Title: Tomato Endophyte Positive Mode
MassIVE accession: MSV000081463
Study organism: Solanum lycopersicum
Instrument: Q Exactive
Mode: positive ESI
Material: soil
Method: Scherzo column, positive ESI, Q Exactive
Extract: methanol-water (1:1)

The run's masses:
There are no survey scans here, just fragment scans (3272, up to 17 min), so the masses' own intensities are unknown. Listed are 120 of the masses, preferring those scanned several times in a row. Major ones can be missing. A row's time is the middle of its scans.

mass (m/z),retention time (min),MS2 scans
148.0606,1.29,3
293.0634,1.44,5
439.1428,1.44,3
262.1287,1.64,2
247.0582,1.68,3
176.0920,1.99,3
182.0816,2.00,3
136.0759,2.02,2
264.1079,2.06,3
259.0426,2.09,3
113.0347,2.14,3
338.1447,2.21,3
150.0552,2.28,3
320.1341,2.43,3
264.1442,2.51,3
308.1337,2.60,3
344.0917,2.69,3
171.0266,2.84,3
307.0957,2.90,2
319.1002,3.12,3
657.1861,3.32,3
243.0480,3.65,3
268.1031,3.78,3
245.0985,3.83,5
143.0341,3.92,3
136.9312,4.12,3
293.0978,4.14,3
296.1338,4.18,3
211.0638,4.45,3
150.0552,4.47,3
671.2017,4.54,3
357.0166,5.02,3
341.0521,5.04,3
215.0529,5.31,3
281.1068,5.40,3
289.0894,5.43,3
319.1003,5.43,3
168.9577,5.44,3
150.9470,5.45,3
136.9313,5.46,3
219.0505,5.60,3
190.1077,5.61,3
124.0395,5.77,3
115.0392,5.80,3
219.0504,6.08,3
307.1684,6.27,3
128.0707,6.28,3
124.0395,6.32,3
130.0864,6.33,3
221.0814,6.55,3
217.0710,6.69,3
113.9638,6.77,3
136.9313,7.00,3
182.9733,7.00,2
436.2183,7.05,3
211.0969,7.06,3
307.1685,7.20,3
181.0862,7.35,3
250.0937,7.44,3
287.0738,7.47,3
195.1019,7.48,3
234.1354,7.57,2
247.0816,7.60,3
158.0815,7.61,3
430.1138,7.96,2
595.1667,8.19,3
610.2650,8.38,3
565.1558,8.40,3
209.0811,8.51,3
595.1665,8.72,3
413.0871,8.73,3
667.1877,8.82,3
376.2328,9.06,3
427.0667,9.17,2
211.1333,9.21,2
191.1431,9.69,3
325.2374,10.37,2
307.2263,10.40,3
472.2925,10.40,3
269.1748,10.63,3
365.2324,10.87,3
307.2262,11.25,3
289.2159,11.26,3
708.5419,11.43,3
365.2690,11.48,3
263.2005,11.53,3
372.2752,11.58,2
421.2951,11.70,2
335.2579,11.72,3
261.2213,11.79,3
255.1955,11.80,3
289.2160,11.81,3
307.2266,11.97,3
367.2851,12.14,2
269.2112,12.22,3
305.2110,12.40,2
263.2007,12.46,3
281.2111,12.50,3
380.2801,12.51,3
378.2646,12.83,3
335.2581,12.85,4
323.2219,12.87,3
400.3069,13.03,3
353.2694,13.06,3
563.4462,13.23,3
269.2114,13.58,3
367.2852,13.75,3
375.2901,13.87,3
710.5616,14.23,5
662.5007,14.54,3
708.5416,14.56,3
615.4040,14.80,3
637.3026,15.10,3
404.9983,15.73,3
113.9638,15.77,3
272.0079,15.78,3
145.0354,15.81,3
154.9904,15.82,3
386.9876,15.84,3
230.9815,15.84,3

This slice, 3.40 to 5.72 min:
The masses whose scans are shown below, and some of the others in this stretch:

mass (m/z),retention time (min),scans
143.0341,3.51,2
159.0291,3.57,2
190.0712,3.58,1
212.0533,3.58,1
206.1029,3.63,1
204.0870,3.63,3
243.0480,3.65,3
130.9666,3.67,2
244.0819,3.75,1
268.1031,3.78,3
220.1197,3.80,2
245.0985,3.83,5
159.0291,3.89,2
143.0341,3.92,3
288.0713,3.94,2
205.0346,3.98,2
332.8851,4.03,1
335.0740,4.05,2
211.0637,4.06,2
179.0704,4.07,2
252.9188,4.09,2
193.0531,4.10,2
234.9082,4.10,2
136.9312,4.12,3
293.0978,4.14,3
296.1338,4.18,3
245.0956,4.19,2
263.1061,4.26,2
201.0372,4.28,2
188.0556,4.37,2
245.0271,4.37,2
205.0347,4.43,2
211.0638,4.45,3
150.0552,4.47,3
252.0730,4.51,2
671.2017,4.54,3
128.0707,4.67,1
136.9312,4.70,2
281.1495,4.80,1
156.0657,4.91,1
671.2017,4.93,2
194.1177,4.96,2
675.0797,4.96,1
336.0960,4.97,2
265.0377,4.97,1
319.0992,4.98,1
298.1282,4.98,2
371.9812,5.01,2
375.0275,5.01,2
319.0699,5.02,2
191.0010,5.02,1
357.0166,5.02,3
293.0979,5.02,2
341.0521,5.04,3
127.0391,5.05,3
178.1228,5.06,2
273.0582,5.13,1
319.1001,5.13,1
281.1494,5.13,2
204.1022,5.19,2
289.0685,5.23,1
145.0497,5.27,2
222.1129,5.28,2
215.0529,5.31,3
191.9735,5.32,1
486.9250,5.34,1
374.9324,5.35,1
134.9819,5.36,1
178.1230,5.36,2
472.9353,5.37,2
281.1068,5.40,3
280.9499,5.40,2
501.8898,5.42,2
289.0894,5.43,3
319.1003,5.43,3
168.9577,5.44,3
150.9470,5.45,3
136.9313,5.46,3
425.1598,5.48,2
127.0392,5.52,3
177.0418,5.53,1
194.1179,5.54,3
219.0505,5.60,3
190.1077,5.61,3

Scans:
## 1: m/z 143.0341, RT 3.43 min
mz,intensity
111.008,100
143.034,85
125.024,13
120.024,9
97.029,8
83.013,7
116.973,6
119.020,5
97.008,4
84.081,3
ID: C6H7O4+; most likely C6H6O4 as [M+H]+. No structure assigned.
Peak assignments:
  83.013: C4H3O2+ (loss of C2H4O2)
  97.029: C5H5O2+ (loss of CH2O2)
  111.008: C5H3O3+ (loss of CH4O)
  125.024: C6H5O3+ (loss of H2O)
  143.034: C6H7O4+ (precursor)

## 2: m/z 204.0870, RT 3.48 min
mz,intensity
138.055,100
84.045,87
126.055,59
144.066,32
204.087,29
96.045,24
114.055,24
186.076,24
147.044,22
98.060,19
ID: [M+H-H2O]+ of C8H15NO6; probably N-acetylglucosamine, CC(=O)NC1C(O)OC(CO)C(O)C1O or a near isomer. Likely class: Organooxygen compounds.
Chance of each structure for C8H15NO6 [M+H-H2O]+:
  N-acetylglucosamine, CC(=O)NC1C(O)OC(CO)C(O)C1O: 21%
  N-Acetyl-D-Mannosamine, CC(=O)NC(C=O)C(O)C(O)C(O)CO: 5%
  CC(=O)NC1C(O)C(O)OC(CO)C1O: 4%
  other: 70%
Peak assignments:
  84.045: C4H6NO+ (loss of C4H8O4)
  96.045: C5H6NO+ (loss of C3H8O4)
  98.060: C5H8NO+ (loss of C3H6O4)
  114.055: C5H8NO2+ (loss of C3H6O3)
  126.055: C6H8NO2+ (loss of C2H6O3)
  138.055: C7H8NO2+
  144.066: C6H10NO3+ (loss of C2H4O2)
  186.076: C8H12NO4+ (loss of H2O)
  204.087: C8H14NO5+ (precursor)

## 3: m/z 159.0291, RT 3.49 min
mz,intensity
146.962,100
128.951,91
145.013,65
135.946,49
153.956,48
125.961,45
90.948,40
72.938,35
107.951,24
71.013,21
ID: Best ion formula, uncertain: C6H7O5+. Much of the strong signal is not assigned to this ion.

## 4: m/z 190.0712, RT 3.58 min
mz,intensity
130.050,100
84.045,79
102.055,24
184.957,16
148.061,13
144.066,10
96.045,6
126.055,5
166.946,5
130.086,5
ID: [M+H]+ of C7H11NO5; best candidate, uncertain: N-acetyl-dl-glutamic acid, CC(=O)NC(CCC(=O)O)C(=O)O. Likely class: Carboxylic acids and derivatives.
Chance of each structure for C7H11NO5 [M+H]+:
  N-acetyl-dl-glutamic acid, CC(=O)NC(CCC(=O)O)C(=O)O: 64%
  other: 36%
Peak assignments:
  84.045: C4H6NO+ (loss of C3H6O4)
  96.045: C5H6NO+ (loss of C2H6O4)
  102.055: C4H8NO2+ (loss of C3H4O3)
  126.055: C6H8NO2+ (loss of CH2O2 + H2O)
  130.050: C5H8NO3+ (loss of C2H4O2)
  144.066: C6H10NO3+ (loss of CH2O2)
  148.061: C5H10NO4+ (loss of C2H2O)

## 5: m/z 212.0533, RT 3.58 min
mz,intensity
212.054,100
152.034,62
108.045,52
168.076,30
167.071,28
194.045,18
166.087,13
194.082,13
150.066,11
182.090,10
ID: Comes out with scan 4, and the two masses fit one molecule, C7H11NO5, as [M+H]+ there and [M+Na]+ here. So this ion is probably C7H11NNaO5+.

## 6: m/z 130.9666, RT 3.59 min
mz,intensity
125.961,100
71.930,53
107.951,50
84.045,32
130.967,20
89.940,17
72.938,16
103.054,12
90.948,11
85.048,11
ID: Likely inorganic or metal-containing ion.

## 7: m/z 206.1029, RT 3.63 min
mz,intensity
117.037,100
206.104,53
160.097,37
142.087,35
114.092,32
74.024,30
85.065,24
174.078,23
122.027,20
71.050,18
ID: C8H16NO5+; most likely C8H15NO5 as [M+H]+. No structure assigned. Likely class: Carboxylic acids and derivatives.
Peak assignments:
  71.050: C4H7O+ (loss of C4H9NO4)
  74.024: C2H4NO2+ (loss of C6H12O3)
  85.065: C5H9O+ (loss of C3H7NO4)
  114.092: C6H12NO+ (loss of C2H4O4)
  142.087: C7H12NO2+ (loss of CH2O2 + H2O)
  160.097: C7H14NO3+ (loss of CH2O2)
  206.104: C8H16NO5+ (precursor)

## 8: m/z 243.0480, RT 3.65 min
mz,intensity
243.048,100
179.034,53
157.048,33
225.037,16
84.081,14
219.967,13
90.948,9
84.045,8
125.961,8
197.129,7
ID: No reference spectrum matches. Formula: undetermined. Losses from the precursor: H2O to 225.037, C3H2O3 to 157.048. Low-mass fragments fit 84.045 C4H6NO+.

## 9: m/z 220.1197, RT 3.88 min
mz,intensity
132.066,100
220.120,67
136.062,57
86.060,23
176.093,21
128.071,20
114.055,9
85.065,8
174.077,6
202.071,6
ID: C10H14N5O+; most likely C10H13N5O as [M+H]+. No structure assigned.

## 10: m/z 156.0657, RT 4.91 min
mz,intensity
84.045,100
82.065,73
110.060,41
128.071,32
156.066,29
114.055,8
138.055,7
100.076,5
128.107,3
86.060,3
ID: Composition C7H10NO3+; not identified further.
Peak assignments:
  82.065: C5H8N+ (loss of C2H2O3)
  84.045: C4H6NO+ (loss of C3H4O2)
  100.076: C5H10NO+ (loss of C2O2)
  110.060: C6H8NO+ (loss of CH2O2)
  114.055: C5H8NO2+ (loss of C2H2O)
  128.071: C6H10NO2+ (loss of CO)
  138.055: C7H8NO2+ (loss of H2O)
  156.066: C7H10NO3+ (precursor)

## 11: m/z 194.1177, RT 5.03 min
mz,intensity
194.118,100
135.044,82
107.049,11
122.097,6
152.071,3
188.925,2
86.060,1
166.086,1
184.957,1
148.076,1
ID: Composition C11H16NO2+; not identified further.
Peak assignments:
  107.049: C7H7O+ (loss of C4H9NO)
  122.097: C8H12N+ (loss of C3H4O2)
  135.044: C8H7O2+ (loss of C3H9N)
  194.118: C11H16NO2+ (precursor)

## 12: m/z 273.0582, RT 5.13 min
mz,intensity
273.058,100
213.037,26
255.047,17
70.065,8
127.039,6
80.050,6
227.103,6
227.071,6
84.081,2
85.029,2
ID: Ion C7H9N6O6+; neutral C7H8N6O6, RDBE 7; structure open.
Peak assignments:
  70.065: C4H8N+
  255.047: C7H7N6O5+ (loss of H2O)
  273.058: C7H9N6O6+ (precursor)

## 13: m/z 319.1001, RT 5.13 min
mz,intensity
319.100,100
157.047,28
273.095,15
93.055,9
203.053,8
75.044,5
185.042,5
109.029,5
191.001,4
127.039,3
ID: C11H20NaO9+; most likely C11H20O9 as [M+Na]+. No structure assigned.
Peak assignments:
  75.044: C3H7O2+
  93.055: C3H9O3+
  109.029: C6H5O2+
  127.039: C6H7O3+
  157.047: C5H10NaO4+ (loss of C6H10O5)
  185.042: C6H10NaO5+ (loss of C5H10O4)
  203.053: C6H12NaO6+ (loss of C5H8O3)
  273.095: C10H18NaO7+ (loss of CH2O2)
  319.100: C11H20NaO9+ (precursor)

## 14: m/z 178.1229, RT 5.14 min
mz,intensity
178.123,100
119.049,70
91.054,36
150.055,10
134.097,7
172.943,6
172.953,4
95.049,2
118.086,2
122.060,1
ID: Composition C11H16NO+; not identified further.
Chance of each structure for C11H16NO [M]+:
  [(E)-2-(4-hydroxyphenyl)ethenyl]-trimethylazanium, C[N+](C)(C)C=Cc1ccc(O)cc1: 12%
  trimethyl(phenacyl)azanium, C[N+](C)(C)CC(=O)c1ccccc1: 10%
  trimethyl-(4-methylbenzoyl)azanium, Cc1ccc(C(=O)[N+](C)(C)C)cc1: 6%
  (2-formylphenyl)methyl-trimethylazanium, C[N+](C)(C)Cc1ccccc1C=O: 5%
  other: 67%
Peak assignments:
  91.054: C7H7+ (loss of C4H9NO)
  119.049: C8H7O+ (loss of C3H9N)
  134.097: C9H12N+ (loss of C2H4O)
  178.123: C11H16NO+ (precursor)

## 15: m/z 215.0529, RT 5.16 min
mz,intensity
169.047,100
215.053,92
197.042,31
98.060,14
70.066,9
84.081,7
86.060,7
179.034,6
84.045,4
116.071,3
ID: C7H12NaO6+; most likely C7H12O6 as [M+Na]+. No structure assigned.
Peak assignments:
  169.047: C6H10NaO4+ (loss of CH2O2)
  197.042: C7H10NaO5+ (loss of H2O)
  215.053: C7H12NaO6+ (precursor)

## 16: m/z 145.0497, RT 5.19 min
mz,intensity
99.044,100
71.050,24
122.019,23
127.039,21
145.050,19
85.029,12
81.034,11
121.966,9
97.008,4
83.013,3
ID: Composition C6H9O4+; not identified further.
Peak assignments:
  71.050: C4H7O+ (loss of C2H2O3)
  81.034: C5H5O+ (loss of CH2O2 + H2O)
  85.029: C4H5O2+ (loss of C2H4O2)
  99.044: C5H7O2+ (loss of CH2O2)
  127.039: C6H7O3+ (loss of H2O)
  145.050: C6H9O4+ (precursor)

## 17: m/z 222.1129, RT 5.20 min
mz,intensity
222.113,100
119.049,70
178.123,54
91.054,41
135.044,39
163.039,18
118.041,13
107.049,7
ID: Composition C12H16NO3+; not identified further.
Peak assignments:
  91.054: C7H7+ (loss of C5H9NO3)
  107.049: C7H7O+ (loss of C5H9NO2)
  118.041: C8H6O+•
  119.049: C8H7O+ (loss of C4H9NO2)
  135.044: C8H7O2+ (loss of C4H9NO)
  163.039: C9H7O3+ (loss of C3H9N)
  178.123: C11H16NO+ (loss of CO2)
  222.113: C12H16NO3+ (precursor)

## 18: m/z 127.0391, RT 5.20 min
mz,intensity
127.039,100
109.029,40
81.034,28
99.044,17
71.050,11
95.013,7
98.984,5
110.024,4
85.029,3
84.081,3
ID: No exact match. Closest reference: 3,4-dihydroxyphenylglycol, OCC(O)c1ccc(O)c(O)c1 ([M+H-H2O]+ 153.0546), shifted by -26.0157 (-C2H2). That gives C6H7O3+. The formula is firmer than the structure.
Peak assignments:
  71.050: C4H7O+ (loss of C2O2)
  81.034: C5H5O+ (loss of CH2O2)
  85.029: C4H5O2+ (loss of C2H2O)
  99.044: C5H7O2+ (loss of CO)
  109.029: C6H5O2+ (loss of H2O)
  127.039: C6H7O3+ (precursor)

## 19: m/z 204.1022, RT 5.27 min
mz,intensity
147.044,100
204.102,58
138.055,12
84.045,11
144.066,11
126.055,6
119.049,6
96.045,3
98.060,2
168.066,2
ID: Composition C12H14NO2+; not identified further.
Peak assignments:
  84.045: C4H6NO+ (loss of C8H8O)
  119.049: C8H7O+ (loss of C4H7NO)
  126.055: C6H8NO2+ (loss of C6H6)
  138.055: C7H8NO2+ (loss of C5H6)
  147.044: C9H7O2+ (loss of C3H7N)
  204.102: C12H14NO2+ (precursor)

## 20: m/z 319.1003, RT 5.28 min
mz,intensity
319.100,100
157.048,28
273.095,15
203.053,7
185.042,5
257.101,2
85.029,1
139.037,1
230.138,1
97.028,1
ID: C11H20NaO9+; most likely C11H20O9 as [M+Na]+. No structure assigned.
Peak assignments:
  85.029: C4H5O2+
  157.048: C5H10NaO4+ (loss of C6H10O5)
  185.042: C6H10NaO5+ (loss of C5H10O4)
  203.053: C6H12NaO6+ (loss of C5H8O3)
  257.101: C10H18NaO6+ (loss of CH2O3)
  273.095: C10H18NaO7+ (loss of CH2O2)
  319.100: C11H20NaO9+ (precursor)

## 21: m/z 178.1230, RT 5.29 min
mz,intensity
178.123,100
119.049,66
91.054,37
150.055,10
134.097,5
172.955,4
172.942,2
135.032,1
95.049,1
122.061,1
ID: Composition C11H16NO+; not identified further.
Chance of each structure for C11H16NO [M]+:
  [(E)-2-(4-hydroxyphenyl)ethenyl]-trimethylazanium, C[N+](C)(C)C=Cc1ccc(O)cc1: 12%
  trimethyl(phenacyl)azanium, C[N+](C)(C)CC(=O)c1ccccc1: 10%
  trimethyl-(4-methylbenzoyl)azanium, Cc1ccc(C(=O)[N+](C)(C)C)cc1: 6%
  (2-formylphenyl)methyl-trimethylazanium, C[N+](C)(C)Cc1ccccc1C=O: 5%
  other: 67%
Peak assignments:
  91.054: C7H7+ (loss of C4H9NO)
  119.049: C8H7O+ (loss of C3H9N)
  134.097: C9H12N+ (loss of C2H4O)
  178.123: C11H16NO+ (precursor)

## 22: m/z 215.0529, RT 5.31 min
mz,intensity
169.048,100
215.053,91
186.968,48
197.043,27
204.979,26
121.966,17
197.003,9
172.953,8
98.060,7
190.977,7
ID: C7H12NaO6+; most likely C7H12O6 as [M+Na]+. No structure assigned.
Peak assignments:
  169.048: C6H10NaO4+ (loss of CH2O2)
  197.043: C7H10NaO5+ (loss of H2O)
  215.053: C7H12NaO6+ (precursor)

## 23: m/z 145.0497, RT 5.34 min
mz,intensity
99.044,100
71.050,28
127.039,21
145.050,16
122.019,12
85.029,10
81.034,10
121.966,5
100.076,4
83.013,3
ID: Composition C6H9O4+; not identified further.
Peak assignments:
  71.050: C4H7O+ (loss of C2H2O3)
  81.034: C5H5O+ (loss of CH2O2 + H2O)
  85.029: C4H5O2+ (loss of C2H4O2)
  99.044: C5H7O2+ (loss of CH2O2)
  127.039: C6H7O3+ (loss of H2O)
  145.050: C6H9O4+ (precursor)

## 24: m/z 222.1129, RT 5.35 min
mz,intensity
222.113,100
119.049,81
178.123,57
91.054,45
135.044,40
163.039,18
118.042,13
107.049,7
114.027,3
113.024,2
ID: Composition C12H16NO3+; not identified further.
Peak assignments:
  91.054: C7H7+ (loss of C5H9NO3)
  107.049: C7H7O+ (loss of C5H9NO2)
  118.042: C8H6O+•
  119.049: C8H7O+ (loss of C4H9NO2)
  135.044: C8H7O2+ (loss of C4H9NO)
  163.039: C9H7O3+ (loss of C3H9N)
  178.123: C11H16NO+ (loss of CO2)
  222.113: C12H16NO3+ (precursor)

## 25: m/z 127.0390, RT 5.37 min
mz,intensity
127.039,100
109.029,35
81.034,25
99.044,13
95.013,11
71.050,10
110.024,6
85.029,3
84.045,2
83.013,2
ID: Level 3: related to the [M+H]+ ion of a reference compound, Cc1cc(O)c(C)o1, with +O -H2 (+13.9793 Da). So [M+H]+ of C6H6O3. Treat the relationship as a lead only.
Peak assignments:
  71.050: C4H7O+ (loss of C2O2)
  81.034: C5H5O+ (loss of CH2O2)
  83.013: C4H3O2+ (loss of C2H4O)
  85.029: C4H5O2+ (loss of C2H2O)
  99.044: C5H7O2+ (loss of CO)
  109.029: C6H5O2+ (loss of H2O)
  127.039: C6H7O3+ (precursor)

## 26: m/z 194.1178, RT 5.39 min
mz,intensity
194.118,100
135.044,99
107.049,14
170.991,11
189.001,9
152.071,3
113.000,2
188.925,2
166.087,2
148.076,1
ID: Composition C11H16NO2+; not identified further.
Peak assignments:
  107.049: C7H7O+ (loss of C4H9NO)
  135.044: C8H7O2+ (loss of C3H9N)
  194.118: C11H16NO2+ (precursor)

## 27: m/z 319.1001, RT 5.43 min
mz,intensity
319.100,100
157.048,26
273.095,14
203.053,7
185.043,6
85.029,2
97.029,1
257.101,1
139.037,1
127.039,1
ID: C11H20NaO9+; most likely C11H20O9 as [M+Na]+. No structure assigned.
Peak assignments:
  85.029: C4H5O2+
  97.029: C5H5O2+
  157.048: C5H10NaO4+ (loss of C6H10O5)
  185.043: C6H10NaO5+ (loss of C5H10O4)
  203.053: C6H12NaO6+ (loss of C5H8O3)
  273.095: C10H18NaO7+ (loss of CH2O2)
  319.100: C11H20NaO9+ (precursor)

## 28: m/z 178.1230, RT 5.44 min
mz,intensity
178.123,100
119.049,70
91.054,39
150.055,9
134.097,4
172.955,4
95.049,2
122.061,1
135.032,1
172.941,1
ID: Composition C11H16NO+; not identified further.
Chance of each structure for C11H16NO [M]+:
  [(E)-2-(4-hydroxyphenyl)ethenyl]-trimethylazanium, C[N+](C)(C)C=Cc1ccc(O)cc1: 12%
  trimethyl(phenacyl)azanium, C[N+](C)(C)CC(=O)c1ccccc1: 10%
  trimethyl-(4-methylbenzoyl)azanium, Cc1ccc(C(=O)[N+](C)(C)C)cc1: 6%
  (2-formylphenyl)methyl-trimethylazanium, C[N+](C)(C)Cc1ccccc1C=O: 5%
  other: 67%
Peak assignments:
  91.054: C7H7+ (loss of C4H9NO)
  119.049: C8H7O+ (loss of C3H9N)
  134.097: C9H12N+ (loss of C2H4O)
  178.123: C11H16NO+ (precursor)

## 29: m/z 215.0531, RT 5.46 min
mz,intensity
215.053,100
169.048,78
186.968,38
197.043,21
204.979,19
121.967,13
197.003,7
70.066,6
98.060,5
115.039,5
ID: C7H12NaO6+; most likely C7H12O6 as [M+Na]+. No structure assigned.
Peak assignments:
  115.039: C5H7O3+ (loss of C2H5NaO3)
  169.048: C6H10NaO4+ (loss of CH2O2)
  197.043: C7H10NaO5+ (loss of H2O)
  215.053: C7H12NaO6+ (precursor)

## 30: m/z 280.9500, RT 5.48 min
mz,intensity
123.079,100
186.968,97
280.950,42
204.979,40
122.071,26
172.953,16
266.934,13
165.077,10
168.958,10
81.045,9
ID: Likely inorganic or metal-containing ion. This scan alone may not settle the call.

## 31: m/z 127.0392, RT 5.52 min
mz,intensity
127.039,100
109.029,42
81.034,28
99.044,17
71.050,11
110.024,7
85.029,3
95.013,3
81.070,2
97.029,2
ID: Composition C6H7O3+; not identified further.
Peak assignments:
  71.050: C4H7O+ (loss of C2O2)
  81.034: C5H5O+ (loss of CH2O2)
  85.029: C4H5O2+ (loss of C2H2O)
  95.013: C5H3O2+ (loss of CH4O)
  97.029: C5H5O2+ (loss of CH2O)
  99.044: C5H7O2+ (loss of CO)
  109.029: C6H5O2+ (loss of H2O)
  127.039: C6H7O3+ (precursor)

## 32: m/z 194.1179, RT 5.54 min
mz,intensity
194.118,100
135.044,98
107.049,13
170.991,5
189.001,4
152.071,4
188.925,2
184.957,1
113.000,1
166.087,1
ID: Composition C11H16NO2+; not identified further.
Peak assignments:
  107.049: C7H7O+ (loss of C4H9NO)
  135.044: C8H7O2+ (loss of C3H9N)
  194.118: C11H16NO2+ (precursor)

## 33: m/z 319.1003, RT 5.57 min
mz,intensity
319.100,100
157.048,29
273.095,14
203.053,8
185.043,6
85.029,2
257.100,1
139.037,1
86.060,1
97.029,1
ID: C11H20NaO9+; most likely C11H20O9 as [M+Na]+. No structure assigned.
Peak assignments:
  85.029: C4H5O2+
  139.037: C5H8NaO3+ (loss of C6H12O6)
  157.048: C5H10NaO4+ (loss of C6H10O5)
  185.043: C6H10NaO5+ (loss of C5H10O4)
  203.053: C6H12NaO6+ (loss of C5H8O3)
  257.100: C10H18NaO6+ (loss of CH2O3)
  273.095: C10H18NaO7+ (loss of CH2O2)
  319.100: C11H20NaO9+ (precursor)

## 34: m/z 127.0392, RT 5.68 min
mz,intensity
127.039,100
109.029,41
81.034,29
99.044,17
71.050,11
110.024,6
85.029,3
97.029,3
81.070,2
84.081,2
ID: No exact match. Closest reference: a known compound, Cc1cc(O)c(C)o1 ([M+H]+ 113.0597), shifted by +13.9793 (+O -H2). Likely C6H6O3, observed as [M+H]+. Treat the relationship as a lead only.
Peak assignments:
  71.050: C4H7O+ (loss of C2O2)
  81.034: C5H5O+ (loss of CH2O2)
  85.029: C4H5O2+ (loss of C2H2O)
  99.044: C5H7O2+ (loss of CO)
  109.029: C6H5O2+ (loss of H2O)
  127.039: C6H7O3+ (precursor)

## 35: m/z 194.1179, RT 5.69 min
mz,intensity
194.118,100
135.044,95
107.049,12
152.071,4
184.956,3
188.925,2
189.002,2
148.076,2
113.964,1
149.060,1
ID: Composition C11H16NO2+; not identified further.
Peak assignments:
  107.049: C7H7O+ (loss of C4H9NO)
  135.044: C8H7O2+ (loss of C3H9N)
  152.071: C8H10NO2+ (loss of C3H6)
  194.118: C11H16NO2+ (precursor)

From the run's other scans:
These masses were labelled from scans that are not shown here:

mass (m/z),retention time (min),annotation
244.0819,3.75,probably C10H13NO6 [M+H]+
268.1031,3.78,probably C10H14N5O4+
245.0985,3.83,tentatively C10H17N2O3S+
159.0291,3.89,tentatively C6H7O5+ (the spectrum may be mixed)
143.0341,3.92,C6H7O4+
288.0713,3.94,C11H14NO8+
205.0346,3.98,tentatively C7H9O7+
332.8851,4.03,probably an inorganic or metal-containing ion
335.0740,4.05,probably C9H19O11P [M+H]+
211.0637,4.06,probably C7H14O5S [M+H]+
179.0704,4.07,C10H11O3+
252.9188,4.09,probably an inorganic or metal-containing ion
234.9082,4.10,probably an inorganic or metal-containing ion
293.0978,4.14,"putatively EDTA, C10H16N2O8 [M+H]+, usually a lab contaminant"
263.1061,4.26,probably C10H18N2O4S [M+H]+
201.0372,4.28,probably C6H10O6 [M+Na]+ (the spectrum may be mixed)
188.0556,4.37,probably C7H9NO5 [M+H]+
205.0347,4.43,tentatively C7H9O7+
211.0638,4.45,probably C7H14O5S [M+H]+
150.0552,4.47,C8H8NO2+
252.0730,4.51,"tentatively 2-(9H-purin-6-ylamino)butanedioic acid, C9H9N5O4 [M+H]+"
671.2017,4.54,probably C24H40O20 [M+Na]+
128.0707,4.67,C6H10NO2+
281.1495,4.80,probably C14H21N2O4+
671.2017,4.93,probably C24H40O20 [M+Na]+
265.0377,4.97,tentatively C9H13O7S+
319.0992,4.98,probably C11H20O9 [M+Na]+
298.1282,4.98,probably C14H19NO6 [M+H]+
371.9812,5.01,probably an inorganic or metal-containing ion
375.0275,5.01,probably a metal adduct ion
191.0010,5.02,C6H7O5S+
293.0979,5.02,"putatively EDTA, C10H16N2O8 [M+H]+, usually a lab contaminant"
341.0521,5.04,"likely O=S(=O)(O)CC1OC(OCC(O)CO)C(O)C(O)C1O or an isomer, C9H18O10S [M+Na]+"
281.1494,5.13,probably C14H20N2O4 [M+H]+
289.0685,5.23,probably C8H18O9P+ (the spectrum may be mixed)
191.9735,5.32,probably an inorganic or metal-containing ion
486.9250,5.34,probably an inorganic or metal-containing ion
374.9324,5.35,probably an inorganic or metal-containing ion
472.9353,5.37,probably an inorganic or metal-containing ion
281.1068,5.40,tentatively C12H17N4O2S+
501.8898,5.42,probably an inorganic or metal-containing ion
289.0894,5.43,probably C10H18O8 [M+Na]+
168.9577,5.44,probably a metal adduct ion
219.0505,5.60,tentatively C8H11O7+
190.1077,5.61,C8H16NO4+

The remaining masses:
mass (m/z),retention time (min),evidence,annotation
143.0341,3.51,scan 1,probably C6H6O4 [M+H]+
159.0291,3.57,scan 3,tentatively C6H7O5+ (the spectrum may be mixed)
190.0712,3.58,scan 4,"tentatively N-acetyl-dl-glutamic acid, C7H11NO5 [M+H]+"
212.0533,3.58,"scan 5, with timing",probably [M+Na]+ of the molecule that gives 190.0712 (tentatively N-acetyl-dl-glutamic acid)
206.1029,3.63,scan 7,probably C8H15NO5 [M+H]+
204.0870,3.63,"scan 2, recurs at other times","likely N-acetylglucosamine or an isomer, C8H15NO6 [M+H-H2O]+ (perhaps background, or a peak's tail)"
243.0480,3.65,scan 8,no label
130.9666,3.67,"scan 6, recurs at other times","probably an inorganic or metal-containing ion (perhaps background, or a peak's tail)"
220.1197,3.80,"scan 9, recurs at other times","probably C10H13N5O [M+H]+ (perhaps background, or a peak's tail)"
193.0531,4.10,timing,probably [M+H-H2O]+ of the molecule that gives 211.0637 (C7H14O5S)
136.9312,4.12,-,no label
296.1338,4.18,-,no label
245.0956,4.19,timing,probably [M+H-H2O]+ of the molecule that gives 263.1061 (C10H18N2O4S)
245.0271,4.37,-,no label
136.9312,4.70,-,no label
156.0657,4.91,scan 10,C7H10NO3+
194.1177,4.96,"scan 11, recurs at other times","C11H16NO2+ (perhaps background, or a peak's tail)"
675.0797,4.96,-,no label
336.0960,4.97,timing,probably [M+NH4]+ of the molecule that gives 341.0521 (likely O=S(=O)(O)CC1OC(OCC(O)CO)C(O)C(O)C1O or an isomer)
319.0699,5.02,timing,probably [M+H]+ of the molecule that gives 341.0521 (likely O=S(=O)(O)CC1OC(OCC(O)CO)C(O)C(O)C1O or an isomer)
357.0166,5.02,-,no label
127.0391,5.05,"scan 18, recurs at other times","C6H7O3+ (perhaps background, or a peak's tail)"
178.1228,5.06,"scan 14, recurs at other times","C11H16NO+ (perhaps background, or a peak's tail)"
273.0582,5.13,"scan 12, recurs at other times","C7H9N6O6+ (perhaps background, or a peak's tail)"
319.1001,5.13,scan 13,probably C11H20O9 [M+Na]+
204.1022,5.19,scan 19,C12H14NO2+
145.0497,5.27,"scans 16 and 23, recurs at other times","C6H9O4+ (perhaps background, or a peak's tail)"
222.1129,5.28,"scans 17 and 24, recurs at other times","C12H16NO3+ (perhaps background, or a peak's tail)"
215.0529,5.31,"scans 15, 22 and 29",probably C7H12O6 [M+Na]+
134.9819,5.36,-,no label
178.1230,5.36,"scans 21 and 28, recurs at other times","C11H16NO+ (perhaps background, or a peak's tail)"
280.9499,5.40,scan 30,probably an inorganic or metal-containing ion
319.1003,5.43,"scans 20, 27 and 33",probably C11H20O9 [M+Na]+
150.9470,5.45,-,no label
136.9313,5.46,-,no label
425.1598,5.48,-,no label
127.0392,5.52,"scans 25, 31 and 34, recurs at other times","probably C6H6O3 [M+H]+ (perhaps background, or a peak's tail)"
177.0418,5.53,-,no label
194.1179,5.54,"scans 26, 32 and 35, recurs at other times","C11H16NO2+ (perhaps background, or a peak's tail)"

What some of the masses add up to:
- At 3.58 min, 2 masses probably come from one molecule, tentatively N-acetyl-dl-glutamic acid (C7H11NO5): 190.0712 [M+H]+ and 212.0533 [M+Na]+.
- At 4.06 min, 2 masses probably come from one molecule, C7H14O5S: 211.0637 [M+H]+ and 193.0531 [M+H-H2O]+.
- At 4.26 min, 2 masses probably come from one molecule, C10H18N2O4S: 263.1061 [M+H]+ and 245.0956 [M+H-H2O]+.
- At 5.04 min, 3 masses probably come from one molecule, likely O=S(=O)(O)CC1OC(OCC(O)CO)C(O)C(O)C1O or an isomer (C9H18O10S): 341.0521 [M+Na]+, 319.0699 [M+H]+ and 336.0960 [M+NH4]+.